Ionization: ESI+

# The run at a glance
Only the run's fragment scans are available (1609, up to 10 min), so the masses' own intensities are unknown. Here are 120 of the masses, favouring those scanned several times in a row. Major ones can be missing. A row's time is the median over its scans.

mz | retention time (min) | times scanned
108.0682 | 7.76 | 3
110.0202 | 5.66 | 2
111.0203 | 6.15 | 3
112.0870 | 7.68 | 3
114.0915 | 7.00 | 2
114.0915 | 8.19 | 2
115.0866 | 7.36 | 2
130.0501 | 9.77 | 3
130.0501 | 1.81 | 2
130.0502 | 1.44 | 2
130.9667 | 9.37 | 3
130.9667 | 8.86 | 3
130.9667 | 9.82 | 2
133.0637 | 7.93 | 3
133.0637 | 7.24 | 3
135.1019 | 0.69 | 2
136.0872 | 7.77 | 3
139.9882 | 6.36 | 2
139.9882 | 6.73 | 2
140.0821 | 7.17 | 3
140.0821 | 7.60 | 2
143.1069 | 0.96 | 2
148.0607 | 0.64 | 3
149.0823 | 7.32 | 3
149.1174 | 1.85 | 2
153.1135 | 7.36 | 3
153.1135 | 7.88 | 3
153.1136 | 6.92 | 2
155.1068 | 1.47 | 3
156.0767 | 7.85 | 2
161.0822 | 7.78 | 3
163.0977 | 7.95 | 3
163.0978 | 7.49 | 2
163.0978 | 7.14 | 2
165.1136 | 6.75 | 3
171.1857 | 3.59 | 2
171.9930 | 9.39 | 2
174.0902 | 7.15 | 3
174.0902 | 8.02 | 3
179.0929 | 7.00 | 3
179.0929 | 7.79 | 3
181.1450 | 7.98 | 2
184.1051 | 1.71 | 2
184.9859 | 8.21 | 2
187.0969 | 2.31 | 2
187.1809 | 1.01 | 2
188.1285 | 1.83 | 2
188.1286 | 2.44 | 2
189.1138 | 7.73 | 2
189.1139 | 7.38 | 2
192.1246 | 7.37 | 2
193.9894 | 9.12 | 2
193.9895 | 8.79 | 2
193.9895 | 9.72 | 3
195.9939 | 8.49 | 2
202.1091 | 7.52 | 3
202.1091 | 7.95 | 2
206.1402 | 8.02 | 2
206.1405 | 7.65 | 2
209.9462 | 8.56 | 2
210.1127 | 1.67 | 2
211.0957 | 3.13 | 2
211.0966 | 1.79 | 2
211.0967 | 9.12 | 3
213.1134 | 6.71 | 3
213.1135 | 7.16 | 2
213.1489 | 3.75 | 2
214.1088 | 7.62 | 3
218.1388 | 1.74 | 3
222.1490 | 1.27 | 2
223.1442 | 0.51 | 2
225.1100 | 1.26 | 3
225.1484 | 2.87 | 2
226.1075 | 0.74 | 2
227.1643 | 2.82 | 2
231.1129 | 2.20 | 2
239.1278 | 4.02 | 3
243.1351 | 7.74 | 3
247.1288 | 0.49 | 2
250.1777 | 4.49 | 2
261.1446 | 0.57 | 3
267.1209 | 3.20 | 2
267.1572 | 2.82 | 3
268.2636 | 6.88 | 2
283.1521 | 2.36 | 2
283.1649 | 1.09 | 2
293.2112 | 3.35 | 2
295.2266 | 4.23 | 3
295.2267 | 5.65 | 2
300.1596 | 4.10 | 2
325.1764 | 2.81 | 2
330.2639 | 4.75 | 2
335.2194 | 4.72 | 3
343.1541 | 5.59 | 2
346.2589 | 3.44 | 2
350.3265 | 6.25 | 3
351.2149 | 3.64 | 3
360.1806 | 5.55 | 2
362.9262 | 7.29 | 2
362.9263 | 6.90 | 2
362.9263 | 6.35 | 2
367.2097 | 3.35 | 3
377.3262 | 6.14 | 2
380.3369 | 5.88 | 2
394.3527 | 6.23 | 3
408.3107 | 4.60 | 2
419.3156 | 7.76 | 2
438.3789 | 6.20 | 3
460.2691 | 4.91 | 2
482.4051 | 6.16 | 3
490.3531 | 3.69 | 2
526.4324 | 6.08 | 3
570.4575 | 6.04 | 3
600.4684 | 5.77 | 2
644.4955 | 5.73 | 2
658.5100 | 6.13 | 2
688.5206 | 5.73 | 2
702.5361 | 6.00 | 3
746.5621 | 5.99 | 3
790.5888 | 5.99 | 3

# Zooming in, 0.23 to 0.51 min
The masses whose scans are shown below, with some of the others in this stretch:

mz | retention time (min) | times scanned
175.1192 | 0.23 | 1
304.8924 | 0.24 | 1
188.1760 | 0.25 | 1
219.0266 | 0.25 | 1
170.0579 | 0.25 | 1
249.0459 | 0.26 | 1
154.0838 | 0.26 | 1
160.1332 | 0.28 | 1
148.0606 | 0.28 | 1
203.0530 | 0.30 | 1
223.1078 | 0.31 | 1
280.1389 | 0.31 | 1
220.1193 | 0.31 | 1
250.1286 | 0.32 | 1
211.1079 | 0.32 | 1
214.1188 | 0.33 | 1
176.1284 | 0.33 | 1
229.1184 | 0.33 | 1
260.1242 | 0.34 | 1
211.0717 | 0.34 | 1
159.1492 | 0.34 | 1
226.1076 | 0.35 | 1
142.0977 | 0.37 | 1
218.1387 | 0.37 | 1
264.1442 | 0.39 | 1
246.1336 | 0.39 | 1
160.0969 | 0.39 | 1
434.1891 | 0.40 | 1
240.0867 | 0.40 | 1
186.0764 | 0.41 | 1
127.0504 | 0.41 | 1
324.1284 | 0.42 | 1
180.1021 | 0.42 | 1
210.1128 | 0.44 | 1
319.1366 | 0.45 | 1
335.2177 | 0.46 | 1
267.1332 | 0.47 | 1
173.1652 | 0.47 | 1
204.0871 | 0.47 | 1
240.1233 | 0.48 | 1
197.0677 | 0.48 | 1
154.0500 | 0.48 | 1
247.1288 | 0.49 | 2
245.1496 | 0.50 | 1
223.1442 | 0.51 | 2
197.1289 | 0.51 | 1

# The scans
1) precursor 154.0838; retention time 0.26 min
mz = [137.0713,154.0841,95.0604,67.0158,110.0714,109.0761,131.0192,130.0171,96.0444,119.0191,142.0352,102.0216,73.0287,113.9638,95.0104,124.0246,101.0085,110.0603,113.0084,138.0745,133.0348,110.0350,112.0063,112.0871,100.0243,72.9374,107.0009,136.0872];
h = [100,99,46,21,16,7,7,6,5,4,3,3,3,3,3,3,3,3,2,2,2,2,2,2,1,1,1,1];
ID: Composition C6H13NNaO2+; not identified further. This ion alone may not settle the call.

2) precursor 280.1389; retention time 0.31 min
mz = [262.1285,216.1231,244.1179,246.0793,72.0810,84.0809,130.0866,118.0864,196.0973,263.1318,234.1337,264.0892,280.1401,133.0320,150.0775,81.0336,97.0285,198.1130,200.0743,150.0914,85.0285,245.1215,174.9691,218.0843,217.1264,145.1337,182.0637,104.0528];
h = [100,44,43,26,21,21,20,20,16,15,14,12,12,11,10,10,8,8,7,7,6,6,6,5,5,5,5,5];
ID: Ion C11H22NO7+, likely [M+H]+ of C11H21NO7; structure open. Class: Carboxylic acids and derivatives.
Possible structures for C11H21NO7 [M+H]+ (probability):
  N-(1-Deoxy-1-fructosyl)valine, CC(C)C(NCC1(O)OC(CO)C(O)C1O)C(=O)O 15%
  CC(C)C(NCC(=O)C(O)C(O)C(O)CO)C(=O)O 8%
  N-(1-deoxy-fructopyranos-1-yl)-valine betaine, CC(C)C(NCC1(O)OCC(O)C(O)C1O)C(=O)O 7%
  not listed 70%
Peak formulas, by exact mass:
  72.0810 C4H10N+
  81.0336 C5H5O+
  84.0809 C5H10N+ (C6H12O7 lost)
  85.0285 C4H5O2+ (C7H17NO5 lost)
  97.0285 C5H5O2+
  118.0864 C5H12NO2+ (C6H10O5 lost)
  130.0866 C6H12NO2+ (C5H10O5 lost)
  150.0914 C9H12NO+
  196.0973 C10H14NO3+
  198.1130 C10H16NO3+
  216.1231 C10H18NO4+ (CH2O2 + H2O lost)
  234.1337 C10H20NO5+ (CH2O2 lost)
  244.1179 C11H18NO5+ (2 H2O lost)
  262.1285 C11H20NO6+ (H2O lost)
  280.1401 C11H22NO7+ precursor

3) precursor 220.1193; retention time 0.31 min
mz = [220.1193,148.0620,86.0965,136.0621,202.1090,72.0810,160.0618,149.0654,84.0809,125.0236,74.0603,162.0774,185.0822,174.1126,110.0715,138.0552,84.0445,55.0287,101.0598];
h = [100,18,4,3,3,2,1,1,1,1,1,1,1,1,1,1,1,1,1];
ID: Composition C10H14N5O+; not identified further. Class: Imidazopyrimidines.
Peak formulas, by exact mass:
  72.0810 C4H10N+ (C6H4N4O lost)
  74.0603 C3H8NO+ (C7H6N4 lost)
  84.0809 C5H10N+ (C5H4N4O lost)
  136.0621 C5H6N5+ (C5H8O lost)
  148.0620 C6H6N5+ (C4H8O lost)
  160.0618 C7H6N5+ (C3H8O lost)
  162.0774 C7H8N5+ (C3H6O lost)
  185.0822 C10H9N4+ (H2O + NH3 lost)
  202.1090 C10H12N5+ (H2O lost)
  220.1193 C10H14N5O+ precursor

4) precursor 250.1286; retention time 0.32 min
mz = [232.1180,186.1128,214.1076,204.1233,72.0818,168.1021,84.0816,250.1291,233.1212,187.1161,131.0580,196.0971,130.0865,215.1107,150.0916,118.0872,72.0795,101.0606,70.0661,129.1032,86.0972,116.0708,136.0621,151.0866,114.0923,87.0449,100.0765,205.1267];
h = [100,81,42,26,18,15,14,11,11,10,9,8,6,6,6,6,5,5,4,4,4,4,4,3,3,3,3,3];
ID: Ion C10H20NO6+, likely [M+H]+ of C10H19NO6; structure open. Class: Carboxylic acids and derivatives.
Possible structures for C10H19NO6 [M+H]+ (probability):
  CC(C)C(NCC1(O)OCC(O)C1O)C(=O)O (in silico) 14%
  CC(C)C(NCC(=O)C(O)C(O)CO)C(=O)O 13%
  O=C(O)CCCCNCC1(O)OCC(O)C1O 4%
  not listed 69%
Peak formulas, by exact mass:
  70.0661 C4H8N+ (C6H12O6 lost)
  72.0818 C4H10N+ (C6H10O6 lost)
  84.0816 C5H10N+ (C5H10O6 lost)
  101.0606 C5H9O2+ (C5H11NO4 lost)
  118.0872 C5H12NO2+ (C5H8O4 lost)
  130.0865 C6H12NO2+ (C4H8O4 lost)
  150.0916 C9H12NO+
  168.1021 C9H14NO2+
  186.1128 C9H16NO3+ (CH2O2 + H2O lost)
  196.0971 C10H14NO3+ (3 H2O lost)
  204.1233 C9H18NO4+ (CH2O2 lost)
  214.1076 C10H16NO4+ (2 H2O lost)
  232.1180 C10H18NO5+ (H2O lost)
  250.1291 C10H20NO6+ precursor

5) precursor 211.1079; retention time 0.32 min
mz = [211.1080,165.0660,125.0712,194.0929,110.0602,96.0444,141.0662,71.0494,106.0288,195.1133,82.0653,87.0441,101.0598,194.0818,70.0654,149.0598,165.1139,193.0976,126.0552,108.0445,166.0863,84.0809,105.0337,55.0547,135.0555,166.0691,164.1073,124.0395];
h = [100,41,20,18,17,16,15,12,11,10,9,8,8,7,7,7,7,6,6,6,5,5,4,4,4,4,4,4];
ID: Composition C10H15N2O3+; not identified further.
Peak formulas, by exact mass:
  55.0547 C4H7+ (C6H8N2O3 lost)
  70.0654 C4H8N+ (C6H7NO3 lost)
  71.0494 C4H7O+ (C6H8N2O2 lost)
  82.0653 C5H8N+ (C5H7NO3 lost)
  84.0809 C5H10N+ (C5H5NO3 lost)
  87.0441 C4H7O2+ (C6H8N2O lost)
  96.0444 C5H6NO+ (C5H9NO2 lost)
  101.0598 C5H9O2+ (C5H6N2O lost)
  105.0337 C7H5O+ (C3H10N2O2 lost)
  106.0288 C6H4NO+ (C4H11NO2 lost)
  108.0445 C6H6NO+ (C4H9NO2 lost)
  110.0602 C6H8NO+ (C4H7NO2 lost)
  124.0395 C6H6NO2+ (C4H9NO lost)
  125.0712 C6H9N2O+ (C4H6O2 lost)
  126.0552 C6H8NO2+ (C4H7NO lost)
  135.0555 C7H7N2O+ (C3H8O2 lost)
  141.0662 C6H9N2O2+ (C4H6O lost)
  149.0598 C9H9O2+ (CH6N2O lost)
  165.0660 C8H9N2O2+ (C2H6O lost)
  166.0863 C9H12NO2+ (CH3NO lost)
  193.0976 C10H13N2O2+ (H2O lost)
  194.0818 C10H12NO3+ (NH3 lost)
  211.1080 C10H15N2O3+ precursor

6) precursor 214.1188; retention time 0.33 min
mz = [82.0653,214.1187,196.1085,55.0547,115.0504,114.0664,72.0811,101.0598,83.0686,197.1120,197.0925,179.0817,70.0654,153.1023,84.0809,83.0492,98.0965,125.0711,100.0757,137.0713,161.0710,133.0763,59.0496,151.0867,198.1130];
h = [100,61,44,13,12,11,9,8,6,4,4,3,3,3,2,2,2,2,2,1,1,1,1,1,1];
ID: Composition C9H16N3O3+; not identified further.
Peak formulas, by exact mass:
  55.0547 C4H7+ (C5H9N3O3 lost)
  72.0811 C4H10N+ (C5H6N2O3 lost)
  82.0653 C5H8N+ (C4H8N2O3 lost)
  101.0598 C5H9O2+ (C4H7N3O lost)
  114.0664 C4H8N3O+ (C5H8O2 lost)
  115.0504 C4H7N2O2+ (C5H9NO lost)
  196.1085 C9H14N3O2+ (H2O lost)
  214.1187 C9H16N3O3+ precursor

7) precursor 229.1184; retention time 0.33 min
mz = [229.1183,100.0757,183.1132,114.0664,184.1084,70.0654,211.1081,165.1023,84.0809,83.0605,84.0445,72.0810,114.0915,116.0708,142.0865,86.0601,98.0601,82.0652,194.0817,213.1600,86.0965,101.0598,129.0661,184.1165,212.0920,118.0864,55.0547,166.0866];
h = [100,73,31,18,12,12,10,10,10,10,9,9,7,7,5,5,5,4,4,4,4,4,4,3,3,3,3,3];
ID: Composition C10H17N2O4+; not identified further.
Peak formulas, by exact mass:
  55.0547 C4H7+ (C6H10N2O4 lost)
  70.0654 C4H8N+ (C6H9NO4 lost)
  72.0810 C4H10N+ (C6H7NO4 lost)
  82.0652 C5H8N+ (C5H9NO4 lost)
  83.0605 C4H7N2+ (C6H10O4 lost)
  84.0445 C4H6NO+ (C6H11NO3 lost)
  84.0809 C5H10N+ (C5H7NO4 lost)
  86.0601 C4H8NO+ (C6H9NO3 lost)
  86.0965 C5H12N+ (C5H5NO4 lost)
  98.0601 C5H8NO+ (C5H9NO3 lost)
  100.0757 C5H10NO+ (C5H7NO3 lost)
  101.0598 C5H9O2+ (C5H8N2O2 lost)
  114.0915 C6H12NO+ (C4H5NO3 lost)
  116.0708 C5H10NO2+ (C5H7NO2 lost)
  118.0864 C5H12NO2+ (C5H5NO2 lost)
  129.0661 C5H9N2O2+ (C5H8O2 lost)
  142.0865 C7H12NO2+ (C3H5NO2 lost)
  165.1023 C9H13N2O+ (CH2O2 + H2O lost)
  166.0866 C9H12NO2+ (CH5NO2 lost)
  183.1132 C9H15N2O2+ (CH2O2 lost)
  194.0817 C10H12NO3+ (H2O + NH3 lost)
  211.1081 C10H15N2O3+ (H2O lost)
  212.0920 C10H14NO4+ (NH3 lost)
  229.1183 C10H17N2O4+ precursor

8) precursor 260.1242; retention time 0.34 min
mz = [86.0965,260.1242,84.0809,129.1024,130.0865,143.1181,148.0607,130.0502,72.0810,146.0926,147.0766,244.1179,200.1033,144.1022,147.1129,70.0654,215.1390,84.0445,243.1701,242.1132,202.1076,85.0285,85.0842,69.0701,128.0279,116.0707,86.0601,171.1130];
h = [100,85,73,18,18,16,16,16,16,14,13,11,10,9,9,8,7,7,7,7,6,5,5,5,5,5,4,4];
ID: Ion C10H18N3O5+, likely [M+H]+ of C10H17N3O5; structure open.
Peak formulas, by exact mass:
  69.0701 C5H9+ (C5H9N3O5 lost)
  70.0654 C4H8N+ (C6H10N2O5 lost)
  72.0810 C4H10N+ (C6H8N2O5 lost)
  84.0445 C4H6NO+ (C6H12N2O4 lost)
  84.0809 C5H10N+ (C5H8N2O5 lost)
  85.0285 C4H5O2+ (C6H13N3O3 lost)
  86.0601 C4H8NO+ (C6H10N2O4 lost)
  86.0965 C5H12N+ (C5H6N2O5 lost)
  116.0707 C5H10NO2+ (C5H8N2O3 lost)
  129.1024 C6H13N2O+ (C4H5NO4 lost)
  130.0502 C5H8NO3+ (C5H10N2O2 lost)
  130.0865 C6H12NO2+ (C4H6N2O3 lost)
  143.1181 C7H15N2O+ (C3H3NO4 lost)
  144.1022 C7H14NO2+ (C3H4N2O3 lost)
  146.0926 C5H12N3O2+ (C5H6O3 lost)
  147.0766 C5H11N2O3+ (C5H7NO2 lost)
  147.1129 C6H15N2O2+ (C4H3NO3 lost)
  148.0607 C5H10NO4+ (C5H8N2O lost)
  171.1130 C8H15N2O2+ (C2H3NO3 lost)
  200.1033 C8H14N3O3+ (C2H4O2 lost)
  202.1076 C9H16NO4+ (CH2N2O lost)
  242.1132 C10H16N3O4+ (H2O lost)
  260.1242 C10H18N3O5+ precursor

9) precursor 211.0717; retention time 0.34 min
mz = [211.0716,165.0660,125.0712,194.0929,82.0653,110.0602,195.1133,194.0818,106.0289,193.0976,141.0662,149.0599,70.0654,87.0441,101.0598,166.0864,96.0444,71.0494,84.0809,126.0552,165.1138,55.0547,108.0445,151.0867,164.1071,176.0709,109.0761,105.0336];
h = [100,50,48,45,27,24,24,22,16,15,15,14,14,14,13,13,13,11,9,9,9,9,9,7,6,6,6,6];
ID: Ion C9H11N2O4+, likely [M+H]+ of C9H10N2O4; structure open.
Peak formulas, by exact mass:
  55.0547 C4H7+ (C5H4N2O4 lost)
  70.0654 C4H8N+ (C5H3NO4 lost)
  71.0494 C4H7O+ (C5H4N2O3 lost)
  82.0653 C5H8N+ (C4H3NO4 lost)
  87.0441 C4H7O2+ (C5H4N2O2 lost)
  96.0444 C5H6NO+ (C4H5NO3 lost)
  101.0598 C5H9O2+ (C4H2N2O2 lost)
  105.0336 C7H5O+ (C2H6N2O3 lost)
  106.0289 C6H4NO+ (C3H7NO3 lost)
  108.0445 C6H6NO+ (C3H5NO3 lost)
  109.0761 C6H9N2+ (C3H2O4 lost)
  110.0602 C6H8NO+ (C3H3NO3 lost)
  125.0712 C6H9N2O+ (C3H2O3 lost)
  126.0552 C6H8NO2+ (C3H3NO2 lost)
  141.0662 C6H9N2O2+ (C3H2O2 lost)
  165.0660 C8H9N2O2+ (CH2O2 lost)
  211.0716 C9H11N2O4+ precursor

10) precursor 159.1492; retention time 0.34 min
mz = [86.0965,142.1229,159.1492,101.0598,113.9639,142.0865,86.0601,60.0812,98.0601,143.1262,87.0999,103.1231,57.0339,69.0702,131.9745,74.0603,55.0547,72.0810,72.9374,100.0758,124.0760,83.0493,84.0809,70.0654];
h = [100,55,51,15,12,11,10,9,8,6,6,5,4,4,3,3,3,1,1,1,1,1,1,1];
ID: C3:0 Cadaverine, C8H18N2O, [M+H]+, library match (level 2). SMILES CCC(=O)NCCCCCN.
Peak formulas, by exact mass:
  55.0547 C4H7+ (C4H12N2O lost)
  57.0339 C3H5O+ (C5H14N2 lost)
  60.0812 C3H10N+ (C5H9NO lost)
  69.0702 C5H9+ (C3H10N2O lost)
  70.0654 C4H8N+ (C4H11NO lost)
  72.0810 C4H10N+ from *CCCCN
  74.0603 C3H8NO+ (C5H11N lost)
  83.0493 C5H7O+
  84.0809 C5H10N+ (C3H9NO lost)
  86.0601 C4H8NO+ from *CNC(=O)CC
  86.0965 C5H12N+ from *CCCCCN
  100.0758 C5H10NO+ from *CCNC(=O)CC
  103.1231 C5H15N2+ from *NCCCCCN
  142.1229 C8H16NO+ (NH3 lost)
  159.1492 C8H19N2O+ precursor

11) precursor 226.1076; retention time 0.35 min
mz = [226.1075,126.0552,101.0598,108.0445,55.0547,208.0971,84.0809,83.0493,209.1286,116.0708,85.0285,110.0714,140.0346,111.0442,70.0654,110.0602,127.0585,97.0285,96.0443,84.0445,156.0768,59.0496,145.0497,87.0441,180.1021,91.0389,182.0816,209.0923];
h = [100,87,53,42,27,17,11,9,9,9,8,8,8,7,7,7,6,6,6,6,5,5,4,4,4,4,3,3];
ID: Ion C11H16NO4+, likely [M+H]+ of C11H15NO4; structure open.
Peak formulas, by exact mass:
  55.0547 C4H7+ (C7H9NO4 lost)
  59.0496 C3H7O+ (C8H9NO3 lost)
  70.0654 C4H8N+ (C7H8O4 lost)
  83.0493 C5H7O+ (C6H9NO3 lost)
  84.0445 C4H6NO+ (C7H10O3 lost)
  84.0809 C5H10N+ (C6H6O4 lost)
  85.0285 C4H5O2+ (C7H11NO2 lost)
  87.0441 C4H7O2+ (C7H9NO2 lost)
  91.0389 C3H7O3+ (C8H9NO lost)
  96.0443 C5H6NO+ (C6H10O3 lost)
  97.0285 C5H5O2+ (C6H11NO2 lost)
  101.0598 C5H9O2+ (C6H7NO2 lost)
  108.0445 C6H6NO+ (C5H10O3 lost)
  110.0602 C6H8NO+ (C5H8O3 lost)
  111.0442 C6H7O2+ (C5H9NO2 lost)
  116.0708 C5H10NO2+ (C6H6O2 lost)
  126.0552 C6H8NO2+ (C5H8O2 lost)
  140.0346 C6H6NO3+ (C5H10O lost)
  145.0497 C6H9O4+ (C5H7N lost)
  180.1021 C10H14NO2+ (CH2O2 lost)
  208.0971 C11H14NO3+ (H2O lost)
  226.1075 C11H16NO4+ precursor

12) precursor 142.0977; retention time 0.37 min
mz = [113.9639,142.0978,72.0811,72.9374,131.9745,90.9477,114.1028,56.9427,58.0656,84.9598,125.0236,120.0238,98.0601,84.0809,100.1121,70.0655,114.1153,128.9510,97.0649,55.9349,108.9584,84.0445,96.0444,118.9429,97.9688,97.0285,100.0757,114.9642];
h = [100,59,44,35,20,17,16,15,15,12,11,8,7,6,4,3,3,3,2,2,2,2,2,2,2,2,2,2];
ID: Composition C6H12N3O+; not identified further. A better scan would help confirm this. Some main peaks are unassigned, so the spectrum may be mixed.

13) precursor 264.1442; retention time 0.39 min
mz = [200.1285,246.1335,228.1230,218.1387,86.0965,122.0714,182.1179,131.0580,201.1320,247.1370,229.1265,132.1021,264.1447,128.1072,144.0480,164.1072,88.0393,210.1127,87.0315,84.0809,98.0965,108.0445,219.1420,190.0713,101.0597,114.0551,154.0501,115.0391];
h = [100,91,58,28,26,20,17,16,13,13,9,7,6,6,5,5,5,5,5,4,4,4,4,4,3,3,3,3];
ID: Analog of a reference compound (CC(C)CC(NC(C=O)C(O)C(O)C(O)CO)C(=O)O); mass difference -30.0106, -CH2O. That gives C11H21NO6 ([M+H]+). The scaffold is a hypothesis.
Peak formulas, by exact mass:
  86.0965 C5H12N+ (C6H10O6 lost)
  88.0393 C3H6NO2+ (C8H16O4 lost)
  98.0965 C6H12N+ (C5H10O6 lost)
  114.0551 C5H8NO2+ (C6H14O4 lost)
  128.1072 C7H14NO+ (C4H8O5 lost)
  132.1021 C6H14NO2+ (C5H8O4 lost)
  164.1072 C10H14NO+
  182.1179 C10H16NO2+
  190.0713 C7H12NO5+ (C4H10O lost)
  200.1285 C10H18NO3+ (CH2O2 + H2O lost)
  210.1127 C11H16NO3+ (3 H2O lost)
  218.1387 C10H20NO4+ (CH2O2 lost)
  228.1230 C11H18NO4+ (2 H2O lost)
  246.1335 C11H20NO5+ (H2O lost)
  264.1447 C11H22NO6+ precursor

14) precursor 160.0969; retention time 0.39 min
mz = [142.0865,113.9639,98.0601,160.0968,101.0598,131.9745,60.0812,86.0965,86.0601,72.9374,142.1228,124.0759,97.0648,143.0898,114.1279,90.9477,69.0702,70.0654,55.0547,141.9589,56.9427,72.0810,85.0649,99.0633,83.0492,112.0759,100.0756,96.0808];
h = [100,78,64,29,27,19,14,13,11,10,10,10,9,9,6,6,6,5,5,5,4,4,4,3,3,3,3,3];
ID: Ion C7H14NO3+, likely [M+H]+ of C7H13NO3; structure open.
Possible structures for C7H13NO3 [M+H]+ (probability):
  1-(2,3-dihydroxypropyl)pyrrolidin-2-one, O=C1CCCN1CC(O)CO (in silico) 12%
  not listed 88%
Peak formulas, by exact mass:
  55.0547 C4H7+ (C3H7NO3 lost)
  60.0812 C3H10N+ (C4H4O3 lost)
  69.0702 C5H9+ (C2H5NO3 lost)
  70.0654 C4H8N+ (C3H6O3 lost)
  86.0601 C4H8NO+ (C3H6O2 lost)
  86.0965 C5H12N+ (C2H2O3 lost)
  97.0648 C6H9O+ (CH5NO2 lost)
  98.0601 C5H8NO+ (C2H6O2 lost)
  101.0598 C5H9O2+ (C2H5NO lost)
  124.0759 C7H10NO+ (2 H2O lost)
  142.0865 C7H12NO2+ (H2O lost)
  160.0968 C7H14NO3+ precursor

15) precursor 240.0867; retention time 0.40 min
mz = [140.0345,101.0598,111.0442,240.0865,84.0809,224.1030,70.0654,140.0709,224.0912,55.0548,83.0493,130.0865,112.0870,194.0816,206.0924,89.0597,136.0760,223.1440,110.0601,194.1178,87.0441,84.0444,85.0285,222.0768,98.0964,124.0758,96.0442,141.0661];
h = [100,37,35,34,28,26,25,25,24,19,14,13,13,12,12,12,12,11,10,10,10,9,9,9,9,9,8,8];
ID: Ion C11H14NO5+, likely [M+H]+ of C11H13NO5; structure open.
Peak formulas, by exact mass:
  55.0548 C4H7+ (C7H7NO5 lost)
  70.0654 C4H8N+ (C7H6O5 lost)
  83.0493 C5H7O+ (C6H7NO4 lost)
  84.0444 C4H6NO+ (C7H8O4 lost)
  84.0809 C5H10N+ (C6H4O5 lost)
  85.0285 C4H5O2+ (C7H9NO3 lost)
  87.0441 C4H7O2+ (C7H7NO3 lost)
  89.0597 C4H9O2+ (C7H5NO3 lost)
  96.0442 C5H6NO+ (C6H8O4 lost)
  101.0598 C5H9O2+ (C6H5NO3 lost)
  110.0601 C6H8NO+ (C5H6O4 lost)
  111.0442 C6H7O2+ (C5H7NO3 lost)
  124.0758 C7H10NO+ (C4H4O4 lost)
  136.0760 C8H10NO+ (C3H4O4 lost)
  140.0345 C6H6NO3+ (C5H8O2 lost)
  140.0709 C7H10NO2+ (C4H4O3 lost)
  194.0816 C10H12NO3+ (CH2O2 lost)
  222.0768 C11H12NO4+ (H2O lost)
  240.0865 C11H14NO5+ precursor

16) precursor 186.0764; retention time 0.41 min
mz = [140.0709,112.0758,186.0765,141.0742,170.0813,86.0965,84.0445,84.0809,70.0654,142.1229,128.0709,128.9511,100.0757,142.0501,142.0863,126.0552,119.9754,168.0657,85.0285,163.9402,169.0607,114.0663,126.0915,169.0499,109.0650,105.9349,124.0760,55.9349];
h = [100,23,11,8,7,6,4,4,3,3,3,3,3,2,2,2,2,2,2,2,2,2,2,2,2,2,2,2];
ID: Composition C8H12NO4+; not identified further.
Possible structures for C8H11NO4 [M+H]+ (probability):
  1-(2-oxopropanoyl)pyrrolidine-2-carboxylic acid, CC(=O)C(=O)N1CCCC1C(=O)O 23%
  not listed 77%
Peak formulas, by exact mass:
  84.0445 C4H6NO+ (C4H6O3 lost)
  84.0809 C5H10N+ (C3H2O4 lost)
  86.0965 C5H12N+ (C3O4 lost)
  112.0758 C6H10NO+ (C2H2O3 lost)
  140.0709 C7H10NO2+ (CH2O2 lost)
  186.0765 C8H12NO4+ precursor

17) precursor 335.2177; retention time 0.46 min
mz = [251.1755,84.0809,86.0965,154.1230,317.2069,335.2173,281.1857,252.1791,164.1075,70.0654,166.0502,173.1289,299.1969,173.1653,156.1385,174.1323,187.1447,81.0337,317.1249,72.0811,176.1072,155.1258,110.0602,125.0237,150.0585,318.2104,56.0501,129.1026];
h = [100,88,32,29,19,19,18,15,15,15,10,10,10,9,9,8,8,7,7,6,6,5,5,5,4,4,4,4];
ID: Ion C15H31N2O6+, likely [M+H]+ of C15H30N2O6; structure open.
Possible structures for C15H30N2O6 [M+H]+ (probability):
  CCCC(=O)NCCCCCNCC(=O)C(O)C(O)C(O)CO (in silico) 11%
  not listed 89%
Peak formulas, by exact mass:
  56.0501 C3H6N+
  70.0654 C4H8N+
  72.0811 C4H10N+
  81.0337 C5H5O+
  84.0809 C5H10N+
  86.0965 C5H12N+
  110.0602 C6H8NO+
  125.0237 C6H5O3+
  129.1026 C6H13N2O+
  154.1230 C9H16NO+ (C6H15NO5 lost)
  156.1385 C9H18NO+ (C6H13NO5 lost)
  164.1075 C10H14NO+
  166.0502 C8H8NO3+
  173.1289 C8H17N2O2+ (C7H14O4 lost)
  173.1653 C9H21N2O+ (C6H10O5 lost)
  176.1072 C11H14NO+
  187.1447 C9H19N2O2+ (C6H12O4 lost)
  251.1755 C14H23N2O2+
  281.1857 C15H25N2O3+ (3 H2O lost)
  299.1969 C15H27N2O4+ (2 H2O lost)
  317.2069 C15H29N2O5+ (H2O lost)
  335.2173 C15H31N2O6+ precursor

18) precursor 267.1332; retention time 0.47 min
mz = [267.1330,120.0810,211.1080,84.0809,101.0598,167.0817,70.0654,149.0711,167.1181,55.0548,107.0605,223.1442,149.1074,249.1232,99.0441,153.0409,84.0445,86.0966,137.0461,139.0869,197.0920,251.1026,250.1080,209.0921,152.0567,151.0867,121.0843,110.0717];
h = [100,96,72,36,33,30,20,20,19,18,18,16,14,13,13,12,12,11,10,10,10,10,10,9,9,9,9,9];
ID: Ion C13H19N2O4+, likely [M+H]+ of C13H18N2O4; structure open. A better scan would help confirm this.
Peak formulas, by exact mass:
  55.0548 C4H7+
  70.0654 C4H8N+ (C9H11NO4 lost)
  84.0445 C4H6NO+ (C9H13NO3 lost)
  84.0809 C5H10N+ (C8H9NO4 lost)
  86.0966 C5H12N+ (C8H7NO4 lost)
  99.0441 C5H7O2+ (C8H12N2O2 lost)
  101.0598 C5H9O2+ (C8H10N2O2 lost)
  107.0605 C6H7N2+ (C7H12O4 lost)
  120.0810 C8H10N+ (C5H9NO4 lost)
  139.0869 C7H11N2O+ (C6H8O3 lost)
  149.0711 C8H9N2O+ (C5H10O3 lost)
  149.1074 C9H13N2+ (C4H6O4 lost)
  151.0867 C8H11N2O+ (C5H8O3 lost)
  167.0817 C8H11N2O2+ (C5H8O2 lost)
  167.1181 C9H15N2O+ (C4H4O3 lost)
  197.0920 C9H13N2O3+ (C4H6O lost)
  209.0921 C10H13N2O3+ (C3H6O lost)
  211.1080 C10H15N2O3+ (C3H4O lost)
  223.1442 C12H19N2O2+ (CO2 lost)
  249.1232 C13H17N2O3+ (H2O lost)
  250.1080 C13H16NO4+ (NH3 lost)
  251.1026 C12H15N2O4+ (CH4 lost)
  267.1330 C13H19N2O4+ precursor

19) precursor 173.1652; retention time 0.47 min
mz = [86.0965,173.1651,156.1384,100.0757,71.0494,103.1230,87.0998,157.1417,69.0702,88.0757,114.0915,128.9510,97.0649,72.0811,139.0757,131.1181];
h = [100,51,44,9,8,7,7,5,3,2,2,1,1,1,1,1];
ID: Ion C9H21N2O+, likely [M+H]+ of C9H20N2O; structure open. Class: Carboximidic acids and derivatives.
Possible structures for C9H20N2O [M+H]+ (probability):
  N-(5-aminopentyl)butanamide, CCCC(=O)NCCCCCN (in silico) 11%
  N-(5-aminopentyl)-2-methylpropanamide, CC(C)C(=O)NCCCCCN 5%
  not listed 84%
Peak formulas, by exact mass:
  71.0494 C4H7O+ (C5H14N2 lost)
  86.0965 C5H12N+ (C4H9NO lost)
  100.0757 C5H10NO+ (C4H11N lost)
  103.1230 C5H15N2+ (C4H6O lost)
  156.1384 C9H18NO+ (NH3 lost)
  173.1651 C9H21N2O+ precursor

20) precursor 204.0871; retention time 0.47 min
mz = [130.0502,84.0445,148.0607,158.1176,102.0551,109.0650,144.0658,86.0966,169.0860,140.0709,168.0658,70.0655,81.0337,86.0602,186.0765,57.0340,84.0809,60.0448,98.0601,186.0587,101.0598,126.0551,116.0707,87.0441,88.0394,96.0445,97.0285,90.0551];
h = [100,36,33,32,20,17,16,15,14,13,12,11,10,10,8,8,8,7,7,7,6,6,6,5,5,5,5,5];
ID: [M+H]+ of C8H13NO5; a weak lead is 2-(propanoylamino)pentanedioic acid, CCC(=O)NC(CCC(=O)O)C(=O)O or something close to it. Class: Carboxylic acids and derivatives.
Possible structures for C8H13NO5 [M+H]+ (probability):
  2-(propanoylamino)pentanedioic acid, CCC(=O)NC(CCC(=O)O)C(=O)O 42%
  not listed 58%
Peak formulas, by exact mass:
  57.0340 C3H5O+ (C5H9NO4 lost)
  60.0448 C2H6NO+ (C6H8O4 lost)
  70.0655 C4H8N+ (C4H6O5 lost)
  81.0337 C5H5O+ (C3H9NO4 lost)
  84.0445 C4H6NO+ (C4H8O4 lost)
  84.0809 C5H10N+ (C3H4O5 lost)
  86.0602 C4H8NO+ (C4H6O4 lost)
  86.0966 C5H12N+ (C3H2O5 lost)
  87.0441 C4H7O2+ (C4H7NO3 lost)
  88.0394 C3H6NO2+ (C5H8O3 lost)
  90.0551 C3H8NO2+ (C5H6O3 lost)
  96.0445 C5H6NO+ (C3H8O4 lost)
  97.0285 C5H5O2+ (C3H9NO3 lost)
  98.0601 C5H8NO+ (C3H6O4 lost)
  101.0598 C5H9O2+ (C3H5NO3 lost)
  102.0551 C4H8NO2+ (C4H6O3 lost)
  109.0650 C7H9O+ (CH5NO4 lost)
  116.0707 C5H10NO2+ (C3H4O3 lost)
  126.0551 C6H8NO2+ (C2H6O3 lost)
  130.0502 C5H8NO3+ (C3H6O2 lost)
  140.0709 C7H10NO2+ (CH2O2 + H2O lost)
  144.0658 C6H10NO3+ (C2H4O2 lost)
  148.0607 C5H10NO4+ (C3H4O lost)
  168.0658 C8H10NO3+ (2 H2O lost)
  186.0765 C8H12NO4+ (H2O lost)

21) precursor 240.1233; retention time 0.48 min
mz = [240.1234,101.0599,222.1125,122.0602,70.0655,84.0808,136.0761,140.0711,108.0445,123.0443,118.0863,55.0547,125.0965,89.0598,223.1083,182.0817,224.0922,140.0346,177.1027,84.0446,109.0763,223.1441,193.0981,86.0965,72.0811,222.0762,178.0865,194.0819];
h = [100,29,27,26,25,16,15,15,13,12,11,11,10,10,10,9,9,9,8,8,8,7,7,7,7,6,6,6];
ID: Composition C12H18NO4+; not identified further.
Peak formulas, by exact mass:
  55.0547 C4H7+ (C8H11NO4 lost)
  70.0655 C4H8N+ (C8H10O4 lost)
  72.0811 C4H10N+ (C8H8O4 lost)
  84.0446 C4H6NO+ (C8H12O3 lost)
  84.0808 C5H10N+ (C7H8O4 lost)
  86.0965 C5H12N+ (C7H6O4 lost)
  89.0598 C4H9O2+ (C8H9NO2 lost)
  101.0599 C5H9O2+ (C7H9NO2 lost)
  108.0445 C6H6NO+ (C6H12O3 lost)
  118.0863 C5H12NO2+ (C7H6O2 lost)
  122.0602 C7H8NO+ (C5H10O3 lost)
  123.0443 C7H7O2+ (C5H11NO2 lost)
  125.0965 C8H13O+ (C4H5NO3 lost)
  136.0761 C8H10NO+ (C4H8O3 lost)
  140.0346 C6H6NO3+ (C6H12O lost)
  140.0711 C7H10NO2+ (C5H8O2 lost)
  178.0865 C10H12NO2+ (C2H6O2 lost)
  182.0817 C9H12NO3+ (C3H6O lost)
  194.0819 C10H12NO3+ (C2H6O lost)
  222.1125 C12H16NO3+ (H2O lost)
  224.0922 C11H14NO4+ (CH4 lost)
  240.1234 C12H18NO4+ precursor

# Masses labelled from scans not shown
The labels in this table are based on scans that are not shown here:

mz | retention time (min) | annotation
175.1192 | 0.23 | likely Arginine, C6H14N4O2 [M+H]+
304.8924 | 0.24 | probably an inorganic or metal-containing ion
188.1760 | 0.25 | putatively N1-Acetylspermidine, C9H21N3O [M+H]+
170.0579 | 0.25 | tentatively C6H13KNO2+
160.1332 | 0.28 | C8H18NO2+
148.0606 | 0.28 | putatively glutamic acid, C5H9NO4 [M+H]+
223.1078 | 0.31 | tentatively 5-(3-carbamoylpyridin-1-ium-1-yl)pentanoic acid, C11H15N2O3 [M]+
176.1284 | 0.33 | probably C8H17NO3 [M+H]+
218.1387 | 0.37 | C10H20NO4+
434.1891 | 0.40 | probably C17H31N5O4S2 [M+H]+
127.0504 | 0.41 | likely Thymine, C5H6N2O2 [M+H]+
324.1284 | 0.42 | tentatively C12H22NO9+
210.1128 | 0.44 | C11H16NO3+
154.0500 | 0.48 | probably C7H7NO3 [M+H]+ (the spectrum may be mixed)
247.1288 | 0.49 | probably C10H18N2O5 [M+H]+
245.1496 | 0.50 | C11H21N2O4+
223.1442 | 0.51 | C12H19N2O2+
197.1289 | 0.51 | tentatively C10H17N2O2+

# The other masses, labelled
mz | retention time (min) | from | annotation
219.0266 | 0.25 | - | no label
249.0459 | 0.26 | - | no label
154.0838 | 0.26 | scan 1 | probably C6H13NNaO2+
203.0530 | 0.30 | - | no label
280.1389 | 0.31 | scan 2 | probably C11H21NO7 [M+H]+
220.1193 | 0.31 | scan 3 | C10H14N5O+
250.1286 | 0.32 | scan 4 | probably C10H19NO6 [M+H]+
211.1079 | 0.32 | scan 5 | C10H15N2O3+
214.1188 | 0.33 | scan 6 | C9H16N3O3+
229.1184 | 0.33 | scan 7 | C10H17N2O4+
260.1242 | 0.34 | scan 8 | probably C10H17N3O5 [M+H]+
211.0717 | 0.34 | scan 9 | probably C9H10N2O4 [M+H]+
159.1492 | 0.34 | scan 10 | putatively C3:0 Cadaverine, C8H18N2O [M+H]+
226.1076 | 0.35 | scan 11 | probably C11H15NO4 [M+H]+
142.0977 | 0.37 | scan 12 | probably C6H12N3O+ (the spectrum may be mixed)
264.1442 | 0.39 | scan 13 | probably C11H21NO6 [M+H]+
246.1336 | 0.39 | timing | probably [M+H-H2O]+ of the molecule that gives 264.1442 (C11H21NO6)
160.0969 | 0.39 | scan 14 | probably C7H13NO3 [M+H]+
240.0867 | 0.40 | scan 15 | probably C11H13NO5 [M+H]+
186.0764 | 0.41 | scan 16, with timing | probably [M+H-H2O]+ of the molecule that gives 204.0871 (tentatively 2-(propanoylamino)pentanedioic acid or an isomer)
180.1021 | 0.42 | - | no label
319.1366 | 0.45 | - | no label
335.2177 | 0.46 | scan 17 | probably C15H30N2O6 [M+H]+
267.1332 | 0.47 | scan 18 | probably C13H18N2O4 [M+H]+
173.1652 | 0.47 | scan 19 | probably C9H20N2O [M+H]+
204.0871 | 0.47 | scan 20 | tentatively 2-(propanoylamino)pentanedioic acid or an isomer, C8H13NO5 [M+H]+
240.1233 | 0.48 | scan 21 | C12H18NO4+
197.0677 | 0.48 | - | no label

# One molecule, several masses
- At 0.39 min, 2 masses probably come from one molecule, C11H21NO6: 264.1442 [M+H]+ and 246.1336 [M+H-H2O]+.
- At 0.47 min, 2 masses probably come from one molecule, tentatively 2-(propanoylamino)pentanedioic acid or an isomer (C8H13NO5): 204.0871 [M+H]+ and 186.0764 [M+H-H2O]+.